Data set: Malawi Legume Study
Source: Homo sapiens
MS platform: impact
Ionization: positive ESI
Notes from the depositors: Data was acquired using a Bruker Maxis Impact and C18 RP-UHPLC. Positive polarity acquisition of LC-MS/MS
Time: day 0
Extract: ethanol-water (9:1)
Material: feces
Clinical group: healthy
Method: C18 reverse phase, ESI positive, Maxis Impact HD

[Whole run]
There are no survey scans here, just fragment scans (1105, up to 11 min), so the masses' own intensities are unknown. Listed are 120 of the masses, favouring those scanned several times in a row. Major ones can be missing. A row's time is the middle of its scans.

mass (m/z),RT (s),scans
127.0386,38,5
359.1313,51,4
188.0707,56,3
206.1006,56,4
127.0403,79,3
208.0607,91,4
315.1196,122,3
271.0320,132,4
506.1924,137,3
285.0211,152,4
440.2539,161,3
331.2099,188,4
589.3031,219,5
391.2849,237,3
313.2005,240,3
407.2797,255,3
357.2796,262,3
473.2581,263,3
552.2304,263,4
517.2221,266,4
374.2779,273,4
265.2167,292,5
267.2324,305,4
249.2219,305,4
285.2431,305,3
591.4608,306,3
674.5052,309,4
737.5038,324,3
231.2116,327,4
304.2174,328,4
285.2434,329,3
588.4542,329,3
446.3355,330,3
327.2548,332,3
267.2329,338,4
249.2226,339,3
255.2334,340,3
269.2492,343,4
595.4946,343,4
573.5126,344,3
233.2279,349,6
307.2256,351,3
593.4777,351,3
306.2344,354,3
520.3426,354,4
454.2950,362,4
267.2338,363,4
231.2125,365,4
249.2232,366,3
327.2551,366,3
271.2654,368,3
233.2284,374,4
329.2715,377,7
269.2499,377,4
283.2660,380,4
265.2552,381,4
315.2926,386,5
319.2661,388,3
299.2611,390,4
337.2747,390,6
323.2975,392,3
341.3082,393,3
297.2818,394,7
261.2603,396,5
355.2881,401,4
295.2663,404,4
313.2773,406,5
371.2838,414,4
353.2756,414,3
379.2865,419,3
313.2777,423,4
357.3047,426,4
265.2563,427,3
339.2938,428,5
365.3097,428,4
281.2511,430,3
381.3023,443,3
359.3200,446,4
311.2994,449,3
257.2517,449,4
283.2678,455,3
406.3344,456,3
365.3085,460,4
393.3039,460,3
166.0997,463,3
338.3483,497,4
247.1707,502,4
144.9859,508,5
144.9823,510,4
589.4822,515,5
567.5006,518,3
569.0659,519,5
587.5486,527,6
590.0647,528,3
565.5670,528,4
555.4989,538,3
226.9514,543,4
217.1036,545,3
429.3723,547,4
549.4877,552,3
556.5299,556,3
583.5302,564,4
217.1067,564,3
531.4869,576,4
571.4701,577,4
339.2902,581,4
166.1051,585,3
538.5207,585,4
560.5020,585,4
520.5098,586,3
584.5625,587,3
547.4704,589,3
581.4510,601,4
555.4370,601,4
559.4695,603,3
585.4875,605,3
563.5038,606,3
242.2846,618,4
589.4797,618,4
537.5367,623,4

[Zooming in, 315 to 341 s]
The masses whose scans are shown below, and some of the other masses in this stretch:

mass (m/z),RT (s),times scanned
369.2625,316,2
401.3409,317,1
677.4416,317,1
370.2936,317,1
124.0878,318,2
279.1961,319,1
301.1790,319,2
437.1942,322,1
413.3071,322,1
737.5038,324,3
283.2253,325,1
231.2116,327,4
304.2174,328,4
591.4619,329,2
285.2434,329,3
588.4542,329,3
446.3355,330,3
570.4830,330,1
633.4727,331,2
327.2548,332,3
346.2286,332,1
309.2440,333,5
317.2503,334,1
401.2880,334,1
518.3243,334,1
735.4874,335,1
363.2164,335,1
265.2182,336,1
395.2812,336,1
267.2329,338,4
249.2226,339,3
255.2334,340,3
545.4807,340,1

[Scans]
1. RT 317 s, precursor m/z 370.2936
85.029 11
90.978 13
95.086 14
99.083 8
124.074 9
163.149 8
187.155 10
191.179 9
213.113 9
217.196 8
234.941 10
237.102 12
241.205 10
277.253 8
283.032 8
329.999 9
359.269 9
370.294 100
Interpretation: Best ion formula, uncertain: C21H40NO4+. This scan alone may not settle the call.

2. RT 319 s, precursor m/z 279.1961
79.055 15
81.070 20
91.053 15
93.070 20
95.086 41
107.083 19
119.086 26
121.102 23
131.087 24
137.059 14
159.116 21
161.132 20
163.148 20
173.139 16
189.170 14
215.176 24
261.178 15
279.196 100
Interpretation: Best ion formula, uncertain: C17H27O3+.
Peaks:
  79.055 C6H7+
  81.070 C6H9+
  91.053 C7H7+
  93.070 C7H9+
  95.086 C7H11+
  119.086 C9H11+
  121.102 C9H13+
  131.087 C10H11+
  137.059 C8H9O2+
  159.116 C12H15+
  161.132 C12H17+
  163.148 C12H19+
  279.196 C17H27O3+ precursor

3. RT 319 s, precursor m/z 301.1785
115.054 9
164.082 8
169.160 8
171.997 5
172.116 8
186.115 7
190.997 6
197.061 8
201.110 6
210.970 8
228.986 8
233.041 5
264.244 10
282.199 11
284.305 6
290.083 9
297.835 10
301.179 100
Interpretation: Best ion formula, uncertain: C17H26NaO3+. Another ion of the same compound would help confirm this.

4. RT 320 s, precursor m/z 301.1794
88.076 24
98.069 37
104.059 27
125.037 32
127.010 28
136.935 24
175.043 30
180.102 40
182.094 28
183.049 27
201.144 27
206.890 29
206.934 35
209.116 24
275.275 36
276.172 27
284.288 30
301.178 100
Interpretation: Best ion formula, uncertain: C17H26NaO3+. Another ion of the same compound would help confirm this. Much of the strong signal is not assigned to this ion.

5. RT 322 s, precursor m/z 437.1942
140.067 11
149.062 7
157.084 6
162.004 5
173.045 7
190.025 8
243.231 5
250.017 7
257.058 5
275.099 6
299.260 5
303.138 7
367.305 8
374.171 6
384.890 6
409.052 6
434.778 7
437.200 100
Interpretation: Best ion formula, uncertain: C24H30NaO6+. This scan alone may not settle the call.

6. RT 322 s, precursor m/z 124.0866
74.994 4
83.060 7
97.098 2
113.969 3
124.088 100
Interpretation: Best ion formula, uncertain: C6H10N3+.

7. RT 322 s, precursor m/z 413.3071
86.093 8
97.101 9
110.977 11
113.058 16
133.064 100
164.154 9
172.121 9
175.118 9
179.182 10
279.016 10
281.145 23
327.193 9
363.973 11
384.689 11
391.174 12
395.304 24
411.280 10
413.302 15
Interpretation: Composition C27H41O3+; not identified further. This scan alone may not settle the call.
Peaks:
  97.101 C7H13+
  133.064 C9H9O+
  179.182 C13H23+

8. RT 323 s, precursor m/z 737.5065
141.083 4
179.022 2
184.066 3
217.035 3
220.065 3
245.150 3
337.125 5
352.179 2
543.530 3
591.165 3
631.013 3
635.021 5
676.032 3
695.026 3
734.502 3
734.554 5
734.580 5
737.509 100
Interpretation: Best ion formula, uncertain: C36H74NaO13+. Another ion of the same compound would help confirm this.

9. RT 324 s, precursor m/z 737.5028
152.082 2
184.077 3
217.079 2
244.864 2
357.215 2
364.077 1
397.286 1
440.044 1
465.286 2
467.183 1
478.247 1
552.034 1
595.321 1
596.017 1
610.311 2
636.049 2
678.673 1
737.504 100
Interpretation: Best ion formula, uncertain: C36H74NaO13+. Another ion of the same compound would help confirm this.

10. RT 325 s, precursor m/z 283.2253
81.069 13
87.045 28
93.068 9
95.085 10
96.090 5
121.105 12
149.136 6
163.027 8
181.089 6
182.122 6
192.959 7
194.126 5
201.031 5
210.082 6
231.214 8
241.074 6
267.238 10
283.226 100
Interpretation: Best ion formula, uncertain: C17H31O3+. Another ion of the same compound would help confirm this.

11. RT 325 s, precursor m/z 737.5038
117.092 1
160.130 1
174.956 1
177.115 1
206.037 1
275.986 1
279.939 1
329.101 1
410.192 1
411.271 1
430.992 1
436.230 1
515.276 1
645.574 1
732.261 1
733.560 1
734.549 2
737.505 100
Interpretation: Composition C36H74NaO13+; not identified further. Another ion of the same compound would help confirm this.

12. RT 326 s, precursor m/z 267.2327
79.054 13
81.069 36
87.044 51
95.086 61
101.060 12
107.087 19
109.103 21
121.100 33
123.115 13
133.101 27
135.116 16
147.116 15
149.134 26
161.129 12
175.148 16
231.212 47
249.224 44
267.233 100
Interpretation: Best ion formula, uncertain: C17H31O2+.
Peaks:
  79.054 C6H7+
  81.069 C6H9+
  87.044 C4H7O2+
  95.086 C7H11+
  101.060 C5H9O2+
  107.087 C8H11+
  109.103 C8H13+
  121.100 C9H13+
  133.101 C10H13+
  135.116 C10H15+
  149.134 C11H17+
  231.212 C17H27+ (2 H2O lost)
  249.224 C17H29O+ (H2O lost)
  267.233 C17H31O2+ precursor

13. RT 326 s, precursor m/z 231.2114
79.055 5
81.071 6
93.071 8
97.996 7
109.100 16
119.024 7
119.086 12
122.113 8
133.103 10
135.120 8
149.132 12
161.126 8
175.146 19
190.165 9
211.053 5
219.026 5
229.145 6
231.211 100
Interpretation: Composition C17H27+; not identified further. This scan alone may not settle the call.

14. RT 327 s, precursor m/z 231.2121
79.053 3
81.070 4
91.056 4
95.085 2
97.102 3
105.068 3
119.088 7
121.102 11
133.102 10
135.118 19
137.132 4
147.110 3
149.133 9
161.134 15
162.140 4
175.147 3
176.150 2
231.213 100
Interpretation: Best ion formula, uncertain: C17H27+.
Peaks:
  79.053 C6H7+
  81.070 C6H9+
  91.056 C7H7+
  95.085 C7H11+
  97.102 C7H13+
  119.088 C9H11+
  121.102 C9H13+
  133.102 C10H13+ (C7H14 lost)
  135.118 C10H15+ (C7H12 lost)
  137.132 C10H17+ (C7H10 lost)
  149.133 C11H17+ (C6H10 lost)
  161.134 C12H17+ (C5H10 lost)
  231.213 C17H27+ precursor

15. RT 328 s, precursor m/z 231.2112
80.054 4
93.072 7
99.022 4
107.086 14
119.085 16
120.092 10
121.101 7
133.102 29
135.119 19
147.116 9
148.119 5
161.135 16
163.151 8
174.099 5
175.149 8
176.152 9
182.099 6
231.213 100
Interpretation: Best ion formula, uncertain: C17H27+.
Peaks:
  93.072 C7H9+
  107.086 C8H11+
  119.085 C9H11+
  121.101 C9H13+
  133.102 C10H13+ (C7H14 lost)
  135.119 C10H15+ (C7H12 lost)
  147.116 C11H15+ (C6H12 lost)
  161.135 C12H17+ (C5H10 lost)
  163.151 C12H19+ (C5H8 lost)
  175.149 C13H19+ (C4H8 lost)
  231.213 C17H27+ precursor

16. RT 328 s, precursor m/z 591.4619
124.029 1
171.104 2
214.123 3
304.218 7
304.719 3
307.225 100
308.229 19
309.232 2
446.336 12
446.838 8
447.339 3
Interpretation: Best ion formula, uncertain: C34H64NaO6+.

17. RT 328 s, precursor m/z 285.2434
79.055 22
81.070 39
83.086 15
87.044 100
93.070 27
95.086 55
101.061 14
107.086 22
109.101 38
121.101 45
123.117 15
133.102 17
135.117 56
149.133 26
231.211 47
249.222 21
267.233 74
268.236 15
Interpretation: Composition C17H33O3+; not identified further.
Peaks:
  79.055 C6H7+
  81.070 C6H9+
  83.086 C6H11+
  87.044 C4H7O2+
  93.070 C7H9+
  95.086 C7H11+
  101.061 C5H9O2+
  107.086 C8H11+
  109.101 C8H13+
  121.101 C9H13+
  123.117 C9H15+
  133.102 C10H13+
  135.117 C10H15+
  149.133 C11H17+
  231.211 C17H27+ (3 H2O lost)
  249.222 C17H29O+ (2 H2O lost)
  267.233 C17H31O2+ (H2O lost)
Possible structures for C17H32O3 [M+H]+ (probability):
  heptadeca-6,16-diene-1,2,4-triol, C=CCCCCCCCCC=CCC(O)CC(O)CO: 0.21
  not listed: 0.79

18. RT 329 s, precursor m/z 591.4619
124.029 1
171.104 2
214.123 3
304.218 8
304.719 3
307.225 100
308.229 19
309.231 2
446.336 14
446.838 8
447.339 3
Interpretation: Best ion formula, uncertain: C34H64NaO6+.

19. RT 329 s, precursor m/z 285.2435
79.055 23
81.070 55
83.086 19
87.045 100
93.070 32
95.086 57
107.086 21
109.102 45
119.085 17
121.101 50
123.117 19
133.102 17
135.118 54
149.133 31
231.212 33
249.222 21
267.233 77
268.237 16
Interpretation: Composition C17H33O3+; not identified further.
Peaks:
  79.055 C6H7+
  81.070 C6H9+
  83.086 C6H11+
  87.045 C4H7O2+
  93.070 C7H9+
  95.086 C7H11+
  107.086 C8H11+
  109.102 C8H13+
  119.085 C9H11+
  121.101 C9H13+
  123.117 C9H15+
  133.102 C10H13+
  135.118 C10H15+
  149.133 C11H17+
  231.212 C17H27+ (3 H2O lost)
  249.222 C17H29O+ (2 H2O lost)
  267.233 C17H31O2+ (H2O lost)
Possible structures for C17H32O3 [M+H]+ (probability):
  heptadeca-6,16-diene-1,2,4-triol, C=CCCCCCCCCC=CCC(O)CC(O)CO: 0.21
  not listed: 0.79

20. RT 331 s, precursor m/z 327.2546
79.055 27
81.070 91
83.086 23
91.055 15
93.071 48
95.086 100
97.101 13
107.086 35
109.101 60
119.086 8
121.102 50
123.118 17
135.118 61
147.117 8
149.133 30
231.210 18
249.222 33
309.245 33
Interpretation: C19H35O4+; most likely C19H34O4 as [M+H]+. No structure assigned. Class: Fatty Acyls.
Peaks:
  79.055 C6H7+
  81.070 C6H9+
  83.086 C6H11+
  91.055 C7H7+
  93.071 C7H9+
  95.086 C7H11+
  97.101 C7H13+
  107.086 C8H11+
  109.101 C8H13+
  119.086 C9H11+
  121.102 C9H13+
  123.118 C9H15+
  135.118 C10H15+
  147.117 C11H15+
  149.133 C11H17+
  231.210 C17H27+
  249.222 C17H29O+ (C2H6O3 lost)
  309.245 C19H33O3+ (H2O lost)

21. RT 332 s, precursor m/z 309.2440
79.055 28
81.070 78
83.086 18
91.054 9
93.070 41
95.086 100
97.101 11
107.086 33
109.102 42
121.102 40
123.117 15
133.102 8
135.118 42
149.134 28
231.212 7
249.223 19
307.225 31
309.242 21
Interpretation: Appears at about the same time as scan 20, and together they fit one molecule, C19H34O4, as [M+H]+ there and [M+H-H2O]+ here. The ion is then C19H33O3+.
Peaks:
  79.055 C6H7+
  81.070 C6H9+
  83.086 C6H11+
  91.054 C7H7+
  93.070 C7H9+
  95.086 C7H11+
  97.101 C7H13+
  107.086 C8H11+
  109.102 C8H13+
  121.102 C9H13+
  123.117 C9H15+
  133.102 C10H13+
  135.118 C10H15+
  149.134 C11H17+
  231.212 C17H27+ (C2H6O3 lost)
  249.223 C17H29O+ (C2H4O2 lost)
  309.242 C19H33O3+ precursor

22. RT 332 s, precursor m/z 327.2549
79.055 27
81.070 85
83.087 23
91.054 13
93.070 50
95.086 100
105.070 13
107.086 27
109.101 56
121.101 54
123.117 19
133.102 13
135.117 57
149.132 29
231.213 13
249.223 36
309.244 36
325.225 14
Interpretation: C19H35O4+; most likely C19H34O4 as [M+H]+. No structure assigned. Class: Fatty Acyls.
Peaks:
  79.055 C6H7+
  81.070 C6H9+
  83.087 C6H11+
  91.054 C7H7+
  93.070 C7H9+
  95.086 C7H11+
  105.070 C8H9+
  107.086 C8H11+
  109.101 C8H13+
  121.101 C9H13+
  123.117 C9H15+
  133.102 C10H13+
  135.117 C10H15+
  149.132 C11H17+
  231.213 C17H27+
  249.223 C17H29O+ (C2H6O3 lost)
  309.244 C19H33O3+ (H2O lost)

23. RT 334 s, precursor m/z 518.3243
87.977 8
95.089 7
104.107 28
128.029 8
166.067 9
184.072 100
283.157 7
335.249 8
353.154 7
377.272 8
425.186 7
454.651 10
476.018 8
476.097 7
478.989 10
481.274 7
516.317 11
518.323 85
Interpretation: Composition C26H49NO7P+; not identified further.

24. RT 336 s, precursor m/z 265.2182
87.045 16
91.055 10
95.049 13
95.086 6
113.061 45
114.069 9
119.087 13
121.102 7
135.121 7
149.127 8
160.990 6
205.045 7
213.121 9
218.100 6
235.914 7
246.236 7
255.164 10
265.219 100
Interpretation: Best ion formula, uncertain: C17H29O2+. This scan alone may not settle the call.
Peaks:
  87.045 C4H7O2+
  91.055 C7H7+
  95.049 C6H7O+
  95.086 C7H11+
  113.061 C6H9O2+
  119.087 C9H11+
  121.102 C9H13+
  265.219 C17H29O2+ precursor

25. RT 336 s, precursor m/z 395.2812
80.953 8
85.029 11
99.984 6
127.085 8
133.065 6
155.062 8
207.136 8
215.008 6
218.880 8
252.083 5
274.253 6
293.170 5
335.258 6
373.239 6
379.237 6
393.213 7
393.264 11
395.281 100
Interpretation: Best ion formula, uncertain: C21H40NaO5+. Another ion of the same compound would help confirm this.

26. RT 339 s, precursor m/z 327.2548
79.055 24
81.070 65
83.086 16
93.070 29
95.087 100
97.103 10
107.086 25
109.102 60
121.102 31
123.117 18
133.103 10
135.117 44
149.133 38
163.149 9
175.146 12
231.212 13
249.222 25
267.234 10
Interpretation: C19H35O4+; most likely C19H34O4 as [M+H]+. No structure assigned. Class: Fatty Acyls.
Peaks:
  79.055 C6H7+
  81.070 C6H9+
  83.086 C6H11+
  93.070 C7H9+
  95.087 C7H11+
  97.103 C7H13+
  107.086 C8H11+
  109.102 C8H13+
  121.102 C9H13+
  123.117 C9H15+
  133.103 C10H13+
  135.117 C10H15+
  149.133 C11H17+
  163.149 C12H19+
  231.212 C17H27+
  249.222 C17H29O+ (C2H6O3 lost)
  267.234 C17H31O2+ (C2H4O2 lost)

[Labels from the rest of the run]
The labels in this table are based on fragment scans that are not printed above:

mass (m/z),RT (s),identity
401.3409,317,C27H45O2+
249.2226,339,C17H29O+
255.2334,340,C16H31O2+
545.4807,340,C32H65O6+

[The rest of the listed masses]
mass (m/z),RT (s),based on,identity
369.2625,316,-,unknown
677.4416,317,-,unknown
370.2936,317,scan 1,tentatively C21H40NO4+
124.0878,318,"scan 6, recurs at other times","tentatively C6H10N3+ (perhaps background, or a peak's tail)"
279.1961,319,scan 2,tentatively C17H27O3+
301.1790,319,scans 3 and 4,tentatively C17H26NaO3+
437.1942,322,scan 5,tentatively C24H30NaO6+
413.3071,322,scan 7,probably C27H41O3+
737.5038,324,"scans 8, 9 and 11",tentatively C36H74NaO13+
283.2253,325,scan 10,tentatively C17H31O3+
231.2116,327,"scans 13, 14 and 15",probably C17H27+
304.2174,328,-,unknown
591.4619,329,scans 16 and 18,tentatively C34H64NaO6+
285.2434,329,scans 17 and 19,C17H33O3+
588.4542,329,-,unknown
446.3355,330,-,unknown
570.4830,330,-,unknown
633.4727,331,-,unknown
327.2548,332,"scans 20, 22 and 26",probably C19H34O4 [M+H]+
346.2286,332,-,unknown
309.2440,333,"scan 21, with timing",probably [M+H-H2O]+ of the molecule that gives 327.2548 (C19H34O4)
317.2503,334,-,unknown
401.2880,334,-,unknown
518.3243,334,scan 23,probably C26H49NO7P+
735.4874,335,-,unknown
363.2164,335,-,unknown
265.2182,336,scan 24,tentatively C17H29O2+
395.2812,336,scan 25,tentatively C21H40NaO5+
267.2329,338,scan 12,tentatively C17H31O2+

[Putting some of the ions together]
- At 332 s, 2 masses probably come from one molecule, C19H34O4: 327.2548 [M+H]+ and 309.2440 [M+H-H2O]+.